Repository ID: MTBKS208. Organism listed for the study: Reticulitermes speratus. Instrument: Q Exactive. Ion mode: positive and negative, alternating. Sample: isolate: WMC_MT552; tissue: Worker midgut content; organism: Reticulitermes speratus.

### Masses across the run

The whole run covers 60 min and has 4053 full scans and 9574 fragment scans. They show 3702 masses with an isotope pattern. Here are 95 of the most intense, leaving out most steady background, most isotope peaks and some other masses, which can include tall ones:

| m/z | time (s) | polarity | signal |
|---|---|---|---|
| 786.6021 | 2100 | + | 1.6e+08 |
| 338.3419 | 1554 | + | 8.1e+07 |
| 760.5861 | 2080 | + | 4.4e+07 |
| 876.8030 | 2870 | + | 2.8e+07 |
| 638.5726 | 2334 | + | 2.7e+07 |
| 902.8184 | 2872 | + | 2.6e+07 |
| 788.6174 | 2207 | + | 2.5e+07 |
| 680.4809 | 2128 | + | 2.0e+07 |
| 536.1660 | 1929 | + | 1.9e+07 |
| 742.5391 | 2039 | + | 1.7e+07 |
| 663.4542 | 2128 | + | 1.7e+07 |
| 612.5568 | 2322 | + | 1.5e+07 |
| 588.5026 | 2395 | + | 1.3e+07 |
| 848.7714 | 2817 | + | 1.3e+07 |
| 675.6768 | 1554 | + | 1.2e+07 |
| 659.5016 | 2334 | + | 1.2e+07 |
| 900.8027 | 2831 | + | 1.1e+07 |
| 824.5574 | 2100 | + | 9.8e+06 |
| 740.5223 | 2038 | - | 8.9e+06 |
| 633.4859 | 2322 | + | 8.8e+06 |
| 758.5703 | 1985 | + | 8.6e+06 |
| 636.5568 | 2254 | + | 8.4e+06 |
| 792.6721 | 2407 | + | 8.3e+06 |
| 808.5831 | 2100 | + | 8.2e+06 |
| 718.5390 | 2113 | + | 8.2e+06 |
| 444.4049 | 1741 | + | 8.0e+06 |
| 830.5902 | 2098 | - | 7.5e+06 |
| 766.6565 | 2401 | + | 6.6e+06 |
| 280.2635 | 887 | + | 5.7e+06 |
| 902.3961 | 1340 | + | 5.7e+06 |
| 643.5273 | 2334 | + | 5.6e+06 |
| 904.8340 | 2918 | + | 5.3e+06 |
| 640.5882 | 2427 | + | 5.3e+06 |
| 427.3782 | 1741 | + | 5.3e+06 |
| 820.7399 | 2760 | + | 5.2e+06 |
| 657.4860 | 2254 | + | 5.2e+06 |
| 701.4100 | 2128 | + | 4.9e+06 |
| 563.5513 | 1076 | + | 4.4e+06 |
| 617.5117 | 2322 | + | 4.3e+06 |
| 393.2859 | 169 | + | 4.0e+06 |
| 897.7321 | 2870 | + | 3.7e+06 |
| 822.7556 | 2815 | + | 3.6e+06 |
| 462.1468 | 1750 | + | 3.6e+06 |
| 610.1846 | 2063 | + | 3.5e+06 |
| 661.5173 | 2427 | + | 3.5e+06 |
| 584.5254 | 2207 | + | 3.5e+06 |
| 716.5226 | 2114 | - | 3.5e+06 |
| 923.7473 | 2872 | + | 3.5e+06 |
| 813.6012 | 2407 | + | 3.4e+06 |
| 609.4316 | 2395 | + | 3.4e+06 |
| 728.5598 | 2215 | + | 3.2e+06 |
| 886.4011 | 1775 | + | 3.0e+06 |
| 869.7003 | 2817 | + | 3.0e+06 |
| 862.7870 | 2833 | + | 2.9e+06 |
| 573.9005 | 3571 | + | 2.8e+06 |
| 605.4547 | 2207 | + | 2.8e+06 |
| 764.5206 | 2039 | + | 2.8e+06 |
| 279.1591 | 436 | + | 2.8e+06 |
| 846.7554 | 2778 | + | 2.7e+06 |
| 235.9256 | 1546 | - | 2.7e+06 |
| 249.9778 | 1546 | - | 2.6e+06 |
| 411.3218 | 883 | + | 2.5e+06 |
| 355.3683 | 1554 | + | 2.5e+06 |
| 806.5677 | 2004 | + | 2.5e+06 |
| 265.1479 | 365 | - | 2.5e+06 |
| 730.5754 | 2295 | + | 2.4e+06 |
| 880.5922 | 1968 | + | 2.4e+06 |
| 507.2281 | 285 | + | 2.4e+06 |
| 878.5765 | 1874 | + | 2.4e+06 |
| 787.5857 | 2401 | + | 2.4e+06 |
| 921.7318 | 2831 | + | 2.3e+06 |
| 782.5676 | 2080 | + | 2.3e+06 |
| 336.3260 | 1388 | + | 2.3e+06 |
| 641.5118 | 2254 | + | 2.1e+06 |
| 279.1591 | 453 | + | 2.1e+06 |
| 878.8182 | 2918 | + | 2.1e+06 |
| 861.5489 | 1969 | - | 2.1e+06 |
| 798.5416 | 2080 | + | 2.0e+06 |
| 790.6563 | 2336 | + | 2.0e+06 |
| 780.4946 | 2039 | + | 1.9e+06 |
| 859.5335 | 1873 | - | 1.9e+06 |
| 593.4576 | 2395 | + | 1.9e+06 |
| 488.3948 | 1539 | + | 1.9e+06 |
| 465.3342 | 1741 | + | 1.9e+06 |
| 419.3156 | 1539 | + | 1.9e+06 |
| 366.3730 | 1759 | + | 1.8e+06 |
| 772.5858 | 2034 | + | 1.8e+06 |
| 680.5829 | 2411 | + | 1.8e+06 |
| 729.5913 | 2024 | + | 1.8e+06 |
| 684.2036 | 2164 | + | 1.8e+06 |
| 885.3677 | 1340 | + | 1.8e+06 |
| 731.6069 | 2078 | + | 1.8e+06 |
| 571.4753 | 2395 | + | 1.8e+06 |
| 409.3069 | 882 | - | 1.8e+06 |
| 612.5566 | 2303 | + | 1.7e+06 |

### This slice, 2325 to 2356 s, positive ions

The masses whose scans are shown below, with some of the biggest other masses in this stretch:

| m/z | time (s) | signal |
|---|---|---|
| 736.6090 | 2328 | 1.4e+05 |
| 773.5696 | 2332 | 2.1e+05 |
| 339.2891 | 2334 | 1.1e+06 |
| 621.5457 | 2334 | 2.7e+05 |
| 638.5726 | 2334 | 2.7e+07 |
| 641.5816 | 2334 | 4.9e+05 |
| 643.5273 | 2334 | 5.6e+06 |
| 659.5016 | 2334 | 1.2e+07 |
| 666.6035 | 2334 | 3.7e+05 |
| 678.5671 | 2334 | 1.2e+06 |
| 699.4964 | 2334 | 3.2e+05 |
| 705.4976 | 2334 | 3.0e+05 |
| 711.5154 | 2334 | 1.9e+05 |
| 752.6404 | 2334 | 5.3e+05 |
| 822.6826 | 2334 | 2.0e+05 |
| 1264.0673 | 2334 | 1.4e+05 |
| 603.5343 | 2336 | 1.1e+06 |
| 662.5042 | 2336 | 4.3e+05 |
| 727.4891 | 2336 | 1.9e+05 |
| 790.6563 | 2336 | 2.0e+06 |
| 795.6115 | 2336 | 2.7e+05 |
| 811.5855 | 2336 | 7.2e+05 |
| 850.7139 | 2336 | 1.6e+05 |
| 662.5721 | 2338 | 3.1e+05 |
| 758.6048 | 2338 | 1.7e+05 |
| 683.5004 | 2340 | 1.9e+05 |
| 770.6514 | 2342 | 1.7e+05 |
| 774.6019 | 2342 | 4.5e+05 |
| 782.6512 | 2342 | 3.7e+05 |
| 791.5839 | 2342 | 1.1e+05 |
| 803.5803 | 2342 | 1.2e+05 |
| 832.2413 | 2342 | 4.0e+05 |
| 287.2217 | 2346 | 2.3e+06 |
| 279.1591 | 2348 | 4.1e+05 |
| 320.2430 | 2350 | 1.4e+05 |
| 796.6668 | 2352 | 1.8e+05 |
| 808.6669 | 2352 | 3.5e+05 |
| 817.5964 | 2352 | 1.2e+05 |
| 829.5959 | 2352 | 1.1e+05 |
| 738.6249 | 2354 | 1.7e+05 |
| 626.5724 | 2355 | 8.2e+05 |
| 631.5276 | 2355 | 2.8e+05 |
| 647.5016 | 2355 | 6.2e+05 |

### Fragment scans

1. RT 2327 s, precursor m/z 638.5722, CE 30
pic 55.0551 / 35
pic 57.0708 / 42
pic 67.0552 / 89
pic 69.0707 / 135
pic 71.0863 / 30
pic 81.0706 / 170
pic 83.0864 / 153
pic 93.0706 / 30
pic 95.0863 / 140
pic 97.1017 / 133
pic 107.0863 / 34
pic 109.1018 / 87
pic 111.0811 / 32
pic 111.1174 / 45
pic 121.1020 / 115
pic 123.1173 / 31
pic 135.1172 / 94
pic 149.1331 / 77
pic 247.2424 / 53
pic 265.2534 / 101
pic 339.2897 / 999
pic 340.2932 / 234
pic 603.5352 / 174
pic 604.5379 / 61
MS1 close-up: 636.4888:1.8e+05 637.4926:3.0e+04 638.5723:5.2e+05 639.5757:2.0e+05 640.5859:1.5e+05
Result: diacylglycerol; DG 18:1_18:1; C39H72O5; [M+NH4]+.
Peak assignments:
57.0708 C4H9+
67.0552 C5H7+
69.0707 C5H9+
81.0706 C6H9+
83.0864 C6H11+
95.0863 C7H11+
97.1017 C7H13+
109.1018 C8H13+
111.1174 C8H15+
121.1020 C9H13+
135.1172 C10H15+
149.1331 C11H17+
247.2424 C18H31+
265.2534 C18H33O+
339.2897 C21H39O3+
603.5352 C39H71O4+ (H2O + NH3 lost)

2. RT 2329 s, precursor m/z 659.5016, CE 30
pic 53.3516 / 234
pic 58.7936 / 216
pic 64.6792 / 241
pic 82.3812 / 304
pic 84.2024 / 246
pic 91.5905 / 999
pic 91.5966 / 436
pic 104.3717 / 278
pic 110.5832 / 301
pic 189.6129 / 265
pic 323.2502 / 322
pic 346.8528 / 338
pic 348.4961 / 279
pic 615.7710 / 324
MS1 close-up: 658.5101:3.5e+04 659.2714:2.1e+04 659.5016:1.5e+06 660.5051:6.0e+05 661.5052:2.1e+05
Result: Comes out with scan 1, and the two masses fit one molecule, C39H72O5, as [M+NH4]+ there and [M+K]+ here. The ion is then C39H72KO5+.

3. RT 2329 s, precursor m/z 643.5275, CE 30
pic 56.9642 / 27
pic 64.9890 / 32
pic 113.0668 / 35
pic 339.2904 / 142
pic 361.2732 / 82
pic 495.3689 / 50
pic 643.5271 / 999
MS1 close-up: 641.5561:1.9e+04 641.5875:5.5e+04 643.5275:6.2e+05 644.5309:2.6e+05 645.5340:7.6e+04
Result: Elutes with scan 1, and together they fit one molecule, C39H72O5, as [M+NH4]+ there and [M+Na]+ here. So this ion is probably C39H72NaO5+.
Peak assignments:
339.2904 C21H39O3+
361.2732 C21H38NaO3+
643.5271 C39H72NaO5+ precursor

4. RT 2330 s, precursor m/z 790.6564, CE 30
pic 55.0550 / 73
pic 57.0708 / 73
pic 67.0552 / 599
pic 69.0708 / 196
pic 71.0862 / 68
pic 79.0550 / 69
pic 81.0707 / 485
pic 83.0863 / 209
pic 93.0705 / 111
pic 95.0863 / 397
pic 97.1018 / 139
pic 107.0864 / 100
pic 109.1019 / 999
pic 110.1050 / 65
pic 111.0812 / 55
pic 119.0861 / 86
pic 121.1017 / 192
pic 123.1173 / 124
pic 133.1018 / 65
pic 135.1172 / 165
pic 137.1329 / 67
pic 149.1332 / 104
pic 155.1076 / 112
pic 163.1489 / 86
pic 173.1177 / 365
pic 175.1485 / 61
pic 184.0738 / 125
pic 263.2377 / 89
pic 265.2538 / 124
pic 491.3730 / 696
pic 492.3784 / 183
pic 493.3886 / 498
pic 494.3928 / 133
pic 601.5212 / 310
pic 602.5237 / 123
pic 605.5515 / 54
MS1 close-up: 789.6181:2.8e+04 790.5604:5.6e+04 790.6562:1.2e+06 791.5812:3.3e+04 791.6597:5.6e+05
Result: Likely formula C48H84O7 ([M+NH4]+, ion C48H88NO7+). (p = 0.96). Likely class: Glycerolipids.
Peak assignments:
55.0550 C4H7+
57.0708 C4H9+
67.0552 C5H7+
69.0708 C5H9+
71.0862 C5H11+
79.0550 C6H7+
81.0707 C6H9+
83.0863 C6H11+
93.0705 C7H9+
95.0863 C7H11+
97.1018 C7H13+
107.0864 C8H11+
109.1019 C8H13+
111.0812 C7H11O+
119.0861 C9H11+
121.1017 C9H13+
123.1173 C9H15+
133.1018 C10H13+
135.1172 C10H15+
137.1329 C10H17+
149.1332 C11H17+
155.1076 C9H15O2+
163.1489 C12H19+
173.1177 C9H17O3+
175.1485 C13H19+
263.2377 C18H31O+
265.2538 C18H33O+
601.5212 C39H69O4+
605.5515 C39H73O4+

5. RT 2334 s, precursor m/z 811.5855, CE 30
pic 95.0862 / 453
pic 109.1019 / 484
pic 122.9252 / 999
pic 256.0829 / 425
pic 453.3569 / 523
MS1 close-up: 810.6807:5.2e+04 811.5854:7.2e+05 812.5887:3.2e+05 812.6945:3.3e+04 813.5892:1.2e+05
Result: Appears at about the same time as scan 4, and together they fit one molecule, C48H84O7, as [M+NH4]+ there and [M+K]+ here. The ion is then C48H84KO7+.

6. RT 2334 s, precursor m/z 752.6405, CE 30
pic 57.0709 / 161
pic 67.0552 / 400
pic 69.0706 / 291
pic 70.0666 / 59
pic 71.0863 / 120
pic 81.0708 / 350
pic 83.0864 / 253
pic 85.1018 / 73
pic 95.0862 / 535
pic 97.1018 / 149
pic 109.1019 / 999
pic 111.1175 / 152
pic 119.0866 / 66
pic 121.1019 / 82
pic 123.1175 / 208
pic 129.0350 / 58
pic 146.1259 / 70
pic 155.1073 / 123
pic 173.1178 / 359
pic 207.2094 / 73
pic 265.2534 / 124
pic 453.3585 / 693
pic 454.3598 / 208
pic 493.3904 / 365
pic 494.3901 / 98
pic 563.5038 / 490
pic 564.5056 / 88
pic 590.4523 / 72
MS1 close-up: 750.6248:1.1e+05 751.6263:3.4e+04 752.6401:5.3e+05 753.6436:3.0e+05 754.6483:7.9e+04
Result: Best ion formula, uncertain: C45H86NO7+.
Peak assignments:
57.0709 C4H9+
67.0552 C5H7+
69.0706 C5H9+
71.0863 C5H11+
81.0708 C6H9+
83.0864 C6H11+
85.1018 C6H13+
95.0862 C7H11+
97.1018 C7H13+
109.1019 C8H13+
111.1175 C8H15+
119.0866 C9H11+
121.1019 C9H13+
123.1175 C9H15+
155.1073 C9H15O2+
173.1178 C9H17O3+
265.2534 C18H33O+
453.3585 C27H49O5+
493.3904 C30H53O5+
563.5038 C36H67O4+

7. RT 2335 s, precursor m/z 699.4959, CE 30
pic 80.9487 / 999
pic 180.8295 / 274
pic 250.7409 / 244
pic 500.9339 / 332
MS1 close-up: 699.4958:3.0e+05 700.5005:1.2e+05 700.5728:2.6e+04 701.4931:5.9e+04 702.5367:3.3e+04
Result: Ion formula C41H72KO6+; adduct and structure open. This ion alone may not settle the call. Much of the strong signal is not assigned to this ion.

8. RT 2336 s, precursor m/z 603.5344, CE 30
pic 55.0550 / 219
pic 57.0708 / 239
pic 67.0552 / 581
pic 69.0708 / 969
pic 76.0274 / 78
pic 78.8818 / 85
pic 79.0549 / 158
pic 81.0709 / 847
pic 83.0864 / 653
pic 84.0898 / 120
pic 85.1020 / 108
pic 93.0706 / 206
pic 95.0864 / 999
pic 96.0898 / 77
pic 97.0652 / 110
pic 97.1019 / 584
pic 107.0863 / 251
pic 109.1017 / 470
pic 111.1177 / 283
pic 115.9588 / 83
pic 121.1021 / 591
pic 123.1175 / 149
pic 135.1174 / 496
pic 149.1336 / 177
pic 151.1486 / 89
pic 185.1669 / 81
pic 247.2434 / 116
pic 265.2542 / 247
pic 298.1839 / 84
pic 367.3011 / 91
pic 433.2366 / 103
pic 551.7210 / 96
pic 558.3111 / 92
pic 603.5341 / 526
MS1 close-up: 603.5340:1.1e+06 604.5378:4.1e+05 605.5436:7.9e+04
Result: Elutes with scan 1, and together they fit one molecule, C39H72O5, as [M+NH4]+ there and [M+H-H2O]+ here. That would make the ion C39H71O4+.
Peak assignments:
55.0550 C4H7+
57.0708 C4H9+
67.0552 C5H7+
69.0708 C5H9+
79.0549 C6H7+
81.0709 C6H9+
83.0864 C6H11+
85.1020 C6H13+
93.0706 C7H9+
95.0864 C7H11+
97.0652 C6H9O+
97.1019 C7H13+
107.0863 C8H11+
109.1017 C8H13+
111.1177 C8H15+
121.1021 C9H13+
123.1175 C9H15+
135.1174 C10H15+
149.1336 C11H17+
151.1486 C11H19+
247.2434 C18H31+
265.2542 C18H33O+
603.5341 C39H71O4+ precursor

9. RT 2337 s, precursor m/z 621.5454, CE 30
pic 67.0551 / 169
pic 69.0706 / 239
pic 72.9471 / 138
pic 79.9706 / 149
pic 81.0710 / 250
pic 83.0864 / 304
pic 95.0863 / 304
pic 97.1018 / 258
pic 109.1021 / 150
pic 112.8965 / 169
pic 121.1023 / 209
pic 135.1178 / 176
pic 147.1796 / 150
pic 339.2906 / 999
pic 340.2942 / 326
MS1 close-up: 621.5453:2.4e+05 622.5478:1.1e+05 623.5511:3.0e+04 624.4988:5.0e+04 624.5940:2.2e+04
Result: Appears at about the same time as scan 1, and together they fit one molecule, C39H72O5, as [M+NH4]+ there and [M+H]+ here. The ion is then C39H73O5+.
Peak assignments:
67.0551 C5H7+
69.0706 C5H9+
81.0710 C6H9+
83.0864 C6H11+
95.0863 C7H11+
97.1018 C7H13+
109.1021 C8H13+
121.1023 C9H13+
135.1178 C10H15+
339.2906 C21H39O3+

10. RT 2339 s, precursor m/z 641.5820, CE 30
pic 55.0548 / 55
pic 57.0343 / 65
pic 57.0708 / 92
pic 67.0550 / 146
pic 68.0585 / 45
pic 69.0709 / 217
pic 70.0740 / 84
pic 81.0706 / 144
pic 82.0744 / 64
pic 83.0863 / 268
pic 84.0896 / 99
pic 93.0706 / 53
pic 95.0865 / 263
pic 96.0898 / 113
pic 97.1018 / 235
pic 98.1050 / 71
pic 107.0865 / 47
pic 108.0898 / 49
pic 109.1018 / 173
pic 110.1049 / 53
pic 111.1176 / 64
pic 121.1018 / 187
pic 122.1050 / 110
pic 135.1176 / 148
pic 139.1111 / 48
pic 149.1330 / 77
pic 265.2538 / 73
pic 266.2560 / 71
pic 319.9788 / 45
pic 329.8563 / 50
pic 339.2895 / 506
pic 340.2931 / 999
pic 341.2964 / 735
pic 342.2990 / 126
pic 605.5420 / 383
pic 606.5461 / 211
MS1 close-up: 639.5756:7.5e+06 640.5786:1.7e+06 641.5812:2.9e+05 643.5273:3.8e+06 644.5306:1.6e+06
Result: Best ion formula, uncertain: C38H77N2O5+. This ion alone may not settle the call. (p = 0.65).
Peak assignments:
55.0548 C4H7+
57.0343 C3H5O+
57.0708 C4H9+
67.0550 C5H7+
69.0709 C5H9+
81.0706 C6H9+
83.0863 C6H11+
93.0706 C7H9+
95.0865 C7H11+
97.1018 C7H13+
107.0865 C8H11+
109.1018 C8H13+
111.1176 C8H15+
121.1018 C9H13+
135.1176 C10H15+
149.1330 C11H17+
265.2538 C18H33O+
339.2895 C21H39O3+
341.2964 C23H37N2+
606.5461 C38H72NO4+ (H2O + NH3 lost)

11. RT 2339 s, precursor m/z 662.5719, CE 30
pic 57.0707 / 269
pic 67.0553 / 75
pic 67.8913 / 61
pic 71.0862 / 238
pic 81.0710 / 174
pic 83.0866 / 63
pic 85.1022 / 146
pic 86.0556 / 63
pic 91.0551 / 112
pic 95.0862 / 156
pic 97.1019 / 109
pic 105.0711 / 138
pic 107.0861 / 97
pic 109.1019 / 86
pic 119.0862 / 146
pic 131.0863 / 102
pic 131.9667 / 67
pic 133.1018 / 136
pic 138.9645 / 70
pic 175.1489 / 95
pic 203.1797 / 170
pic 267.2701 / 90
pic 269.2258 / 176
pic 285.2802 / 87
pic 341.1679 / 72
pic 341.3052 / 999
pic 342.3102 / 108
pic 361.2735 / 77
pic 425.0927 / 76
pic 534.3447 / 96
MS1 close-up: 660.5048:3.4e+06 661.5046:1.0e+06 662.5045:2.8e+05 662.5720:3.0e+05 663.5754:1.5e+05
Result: Best ion formula, uncertain: C41H76NO5+.
Peak assignments:
57.0707 C4H9+
67.0553 C5H7+
71.0862 C5H11+
81.0710 C6H9+
83.0866 C6H11+
85.1022 C6H13+
91.0551 C7H7+
95.0862 C7H11+
97.1019 C7H13+
105.0711 C8H9+
107.0861 C8H11+
109.1019 C8H13+
119.0862 C9H11+
131.0863 C10H11+
133.1018 C10H13+
175.1489 C13H19+
203.1797 C15H23+
285.2802 C18H37O2+
341.3052 C21H41O3+

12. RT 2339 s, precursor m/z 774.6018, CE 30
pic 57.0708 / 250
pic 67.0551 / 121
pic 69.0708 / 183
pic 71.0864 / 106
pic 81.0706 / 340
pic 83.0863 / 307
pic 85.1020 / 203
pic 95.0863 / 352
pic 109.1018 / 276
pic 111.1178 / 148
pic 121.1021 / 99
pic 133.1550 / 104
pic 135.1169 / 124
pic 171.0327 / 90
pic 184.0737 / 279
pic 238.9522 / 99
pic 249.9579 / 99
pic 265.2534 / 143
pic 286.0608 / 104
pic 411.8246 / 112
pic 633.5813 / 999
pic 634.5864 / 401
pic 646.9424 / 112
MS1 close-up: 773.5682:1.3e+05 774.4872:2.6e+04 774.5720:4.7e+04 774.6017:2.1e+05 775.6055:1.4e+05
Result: Ion formula C43H85NO8P+; adduct and structure open. (p = 0.90). Likely class: Glycerophospholipids.
Peak assignments:
57.0708 C4H9+
67.0551 C5H7+
69.0708 C5H9+
71.0864 C5H11+
81.0706 C6H9+
83.0863 C6H11+
85.1020 C6H13+
95.0863 C7H11+
109.1018 C8H13+
111.1178 C8H15+
121.1021 C9H13+
135.1169 C10H15+
184.0737 C5H15NO4P+
265.2534 C18H33O+
286.0608 C12H15O6P+•

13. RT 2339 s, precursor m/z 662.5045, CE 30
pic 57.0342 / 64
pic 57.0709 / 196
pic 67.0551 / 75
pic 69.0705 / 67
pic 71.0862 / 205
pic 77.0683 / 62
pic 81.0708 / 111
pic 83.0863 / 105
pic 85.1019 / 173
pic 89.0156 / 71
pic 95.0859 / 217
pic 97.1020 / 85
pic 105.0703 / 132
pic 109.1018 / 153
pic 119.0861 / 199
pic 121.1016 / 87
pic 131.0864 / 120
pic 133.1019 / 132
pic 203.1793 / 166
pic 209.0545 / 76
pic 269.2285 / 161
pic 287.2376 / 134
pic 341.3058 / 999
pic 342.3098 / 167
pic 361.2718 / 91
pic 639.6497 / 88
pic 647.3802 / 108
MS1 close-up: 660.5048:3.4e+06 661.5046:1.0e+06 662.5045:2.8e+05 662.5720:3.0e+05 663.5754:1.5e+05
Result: No confident match or formula. The spectrum may be mixed.

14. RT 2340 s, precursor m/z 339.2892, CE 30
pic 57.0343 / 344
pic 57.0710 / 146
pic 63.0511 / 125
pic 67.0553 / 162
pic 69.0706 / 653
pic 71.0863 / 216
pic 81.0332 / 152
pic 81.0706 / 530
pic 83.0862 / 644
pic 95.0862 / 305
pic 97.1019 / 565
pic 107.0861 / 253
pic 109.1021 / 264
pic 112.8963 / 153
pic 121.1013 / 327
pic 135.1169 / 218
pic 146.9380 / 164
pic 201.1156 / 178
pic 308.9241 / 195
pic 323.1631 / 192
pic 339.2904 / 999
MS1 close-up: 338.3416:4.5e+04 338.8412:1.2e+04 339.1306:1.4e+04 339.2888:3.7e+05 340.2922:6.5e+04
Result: This mass peaks at the same time as that of scan 1, whose fragments include this mass, so it may be a piece formed before the scan. Going by this scan only: Ion formula C21H39O3+; adduct and structure open. (p = 1.00). Likely class: Glycerolipids. Possibly formed in the source.
Peak assignments:
57.0343 C3H5O+
57.0710 C4H9+
67.0553 C5H7+
69.0706 C5H9+
71.0863 C5H11+
81.0332 C5H5O+
81.0706 C6H9+
83.0862 C6H11+
95.0862 C7H11+
97.1019 C7H13+
107.0861 C8H11+
109.1021 C8H13+
121.1013 C9H13+
135.1169 C10H15+
339.2904 C21H39O3+ precursor

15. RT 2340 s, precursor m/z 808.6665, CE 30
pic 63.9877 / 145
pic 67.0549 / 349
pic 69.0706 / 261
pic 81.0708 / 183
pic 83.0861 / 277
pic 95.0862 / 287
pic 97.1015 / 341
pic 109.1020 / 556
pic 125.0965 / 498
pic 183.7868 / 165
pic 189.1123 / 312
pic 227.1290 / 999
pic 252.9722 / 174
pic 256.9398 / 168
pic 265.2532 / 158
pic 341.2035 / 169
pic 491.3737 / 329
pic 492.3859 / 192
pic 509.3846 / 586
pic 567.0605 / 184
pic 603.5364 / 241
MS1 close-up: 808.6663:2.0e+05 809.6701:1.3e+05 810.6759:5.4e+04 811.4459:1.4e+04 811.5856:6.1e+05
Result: Best ion formula, uncertain: C48H90NO8+.
Peak assignments:
67.0549 C5H7+
69.0706 C5H9+
81.0708 C6H9+
83.0861 C6H11+
95.0862 C7H11+
97.1015 C7H13+
109.1020 C8H13+
125.0965 C8H13O+
189.1123 C9H17O4+
227.1290 C12H19O4+
265.2532 C18H33O+
491.3737 C30H51O5+
509.3846 C30H53O6+
603.5364 C39H71O4+

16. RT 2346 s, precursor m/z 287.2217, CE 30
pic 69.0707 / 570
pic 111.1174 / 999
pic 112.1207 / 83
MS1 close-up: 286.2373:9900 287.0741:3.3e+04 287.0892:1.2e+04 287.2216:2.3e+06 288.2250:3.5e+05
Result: 2,2,4-Trimethyl-1,3-pentadienol diisobutyrate, C16H30O4, [M+H]+, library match (level 2). SMILES CC(C)C(=O)OCC(C)(C)C(OC(=O)C(C)C)C(C)C. Compound class: Organic acids and derivatives > Carboxylic acids and derivatives.
Peak assignments:
69.0707 C5H9+
111.1174 C8H15+

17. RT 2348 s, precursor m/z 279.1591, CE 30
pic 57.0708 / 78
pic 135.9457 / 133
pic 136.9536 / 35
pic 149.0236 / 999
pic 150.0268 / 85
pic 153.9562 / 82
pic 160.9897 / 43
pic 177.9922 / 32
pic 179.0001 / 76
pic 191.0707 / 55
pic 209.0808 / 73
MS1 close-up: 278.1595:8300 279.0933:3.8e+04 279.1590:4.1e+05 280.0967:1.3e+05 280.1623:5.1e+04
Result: Likely formula C16H22O4 ([M+H]+, ion C16H23O4+). (p = 1.00). Likely class: Benzene and substituted derivatives.
Peak assignments:
57.0708 C4H9+
149.0236 C8H5O3+
191.0707 C11H11O3+ (C5H12O lost)
209.0808 C11H13O4+ (C5H10 lost)

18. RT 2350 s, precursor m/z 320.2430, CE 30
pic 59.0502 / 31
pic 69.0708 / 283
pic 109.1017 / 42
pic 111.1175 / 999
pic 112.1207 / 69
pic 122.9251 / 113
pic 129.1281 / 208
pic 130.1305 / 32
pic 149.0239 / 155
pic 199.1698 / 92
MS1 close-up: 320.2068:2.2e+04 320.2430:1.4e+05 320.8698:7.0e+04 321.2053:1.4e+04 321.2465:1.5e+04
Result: Likely formula C16H30O5 ([M+NH4]+, ion C16H34NO5+). (p = 0.95).
Peak assignments:
69.0708 C5H9+
109.1017 C8H13+
111.1175 C8H15+
129.1281 C8H17O+
199.1698 C12H23O2+

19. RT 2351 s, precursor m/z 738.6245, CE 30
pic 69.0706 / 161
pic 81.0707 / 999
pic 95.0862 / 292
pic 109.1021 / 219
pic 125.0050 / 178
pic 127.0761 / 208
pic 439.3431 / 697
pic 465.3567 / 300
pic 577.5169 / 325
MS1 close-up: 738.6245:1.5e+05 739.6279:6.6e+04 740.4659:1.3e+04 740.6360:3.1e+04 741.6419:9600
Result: Best ion formula, uncertain: C44H84NO7+.
Peak assignments:
69.0706 C5H9+
81.0707 C6H9+
95.0862 C7H11+
109.1021 C8H13+
127.0761 C7H11O2+
439.3431 C26H47O5+

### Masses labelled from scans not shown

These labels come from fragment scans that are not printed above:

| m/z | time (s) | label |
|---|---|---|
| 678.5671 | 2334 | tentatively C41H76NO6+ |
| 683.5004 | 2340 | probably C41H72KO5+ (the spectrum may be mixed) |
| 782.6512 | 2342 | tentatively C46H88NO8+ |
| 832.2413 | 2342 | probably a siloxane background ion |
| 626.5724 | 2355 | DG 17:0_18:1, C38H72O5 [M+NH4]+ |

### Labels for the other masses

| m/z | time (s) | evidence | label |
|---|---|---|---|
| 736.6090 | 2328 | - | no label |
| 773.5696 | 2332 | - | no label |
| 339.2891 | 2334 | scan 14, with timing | C21H39O3+, probably an in-source fragment of the molecule that gives 638.5726 (DG 18:1_18:1) |
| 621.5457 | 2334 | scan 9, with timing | probably [M+H]+ of the molecule that gives 638.5726 (DG 18:1_18:1) |
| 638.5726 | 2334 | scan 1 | DG 18:1_18:1, C39H72O5 [M+NH4]+ |
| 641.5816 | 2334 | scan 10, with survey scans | probably an isotope peak of 638.5726, and not the ion that its scan alone suggests |
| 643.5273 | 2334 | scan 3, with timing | probably [M+Na]+ of the molecule that gives 638.5726 (DG 18:1_18:1) |
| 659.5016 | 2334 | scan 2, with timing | probably [M+K]+ of the molecule that gives 638.5726 (DG 18:1_18:1) |
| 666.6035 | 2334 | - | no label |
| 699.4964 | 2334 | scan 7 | probably C41H72KO6+ (the spectrum may be mixed) |
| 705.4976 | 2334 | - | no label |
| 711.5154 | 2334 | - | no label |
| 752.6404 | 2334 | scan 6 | tentatively C45H86NO7+ |
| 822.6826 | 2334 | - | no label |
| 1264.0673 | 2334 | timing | probably [2M+Na]+ of the molecule that gives 638.5726 (DG 18:1_18:1) |
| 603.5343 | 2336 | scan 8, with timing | probably [M+H-H2O]+ of the molecule that gives 638.5726 (DG 18:1_18:1) |
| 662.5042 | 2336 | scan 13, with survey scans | probably an isotope peak of 659.5016 |
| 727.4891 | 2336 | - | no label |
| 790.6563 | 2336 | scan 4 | probably C48H84O7 [M+NH4]+ |
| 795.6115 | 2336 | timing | probably [M+Na]+ of the molecule that gives 790.6563 (C48H84O7) |
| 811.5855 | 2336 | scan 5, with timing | probably [M+K]+ of the molecule that gives 790.6563 (C48H84O7) |
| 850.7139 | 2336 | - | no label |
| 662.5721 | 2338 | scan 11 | tentatively C41H76NO5+ |
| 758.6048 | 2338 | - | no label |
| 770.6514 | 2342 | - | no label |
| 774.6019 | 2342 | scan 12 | C43H85NO8P+ |
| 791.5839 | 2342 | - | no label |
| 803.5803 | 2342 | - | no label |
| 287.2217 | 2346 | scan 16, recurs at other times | putatively 2,2,4-Trimethyl-1,3-pentadienol diisobutyrate, C16H30O4 [M+H]+, usually a lab contaminant (perhaps background, or a peak's tail) |
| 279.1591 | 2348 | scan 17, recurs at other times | probably C16H22O4 [M+H]+ (perhaps background, or a peak's tail) |
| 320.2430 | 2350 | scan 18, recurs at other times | probably C16H30O5 [M+NH4]+ (perhaps background, or a peak's tail) |
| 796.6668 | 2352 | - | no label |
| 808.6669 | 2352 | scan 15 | tentatively C48H90NO8+ |
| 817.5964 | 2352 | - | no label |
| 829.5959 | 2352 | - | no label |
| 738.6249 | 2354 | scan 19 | tentatively C44H84NO7+ |
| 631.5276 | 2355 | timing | probably [M+Na]+ of the molecule that gives 626.5724 (DG 17:0_18:1) |
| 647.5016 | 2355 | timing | probably [M+K]+ of the molecule that gives 626.5724 (DG 17:0_18:1) |

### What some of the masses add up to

- At 2334 s, 7 masses probably come from one molecule, DG 18:1_18:1 (C39H72O5): 638.5726 [M+NH4]+, 621.5457 [M+H]+, 643.5273 [M+Na]+, 659.5016 [M+K]+, 603.5343 [M+H-H2O]+, 1264.0673 [2M+Na]+ and 339.2891 fragment.
- At 2336 s, 3 masses probably come from one molecule, C48H84O7: 790.6563 [M+NH4]+, 795.6115 [M+Na]+ and 811.5855 [M+K]+.
- At 2355 s, 3 masses probably come from one molecule, DG 17:0_18:1 (C38H72O5): 626.5724 [M+NH4]+, 631.5276 [M+Na]+ and 647.5016 [M+K]+.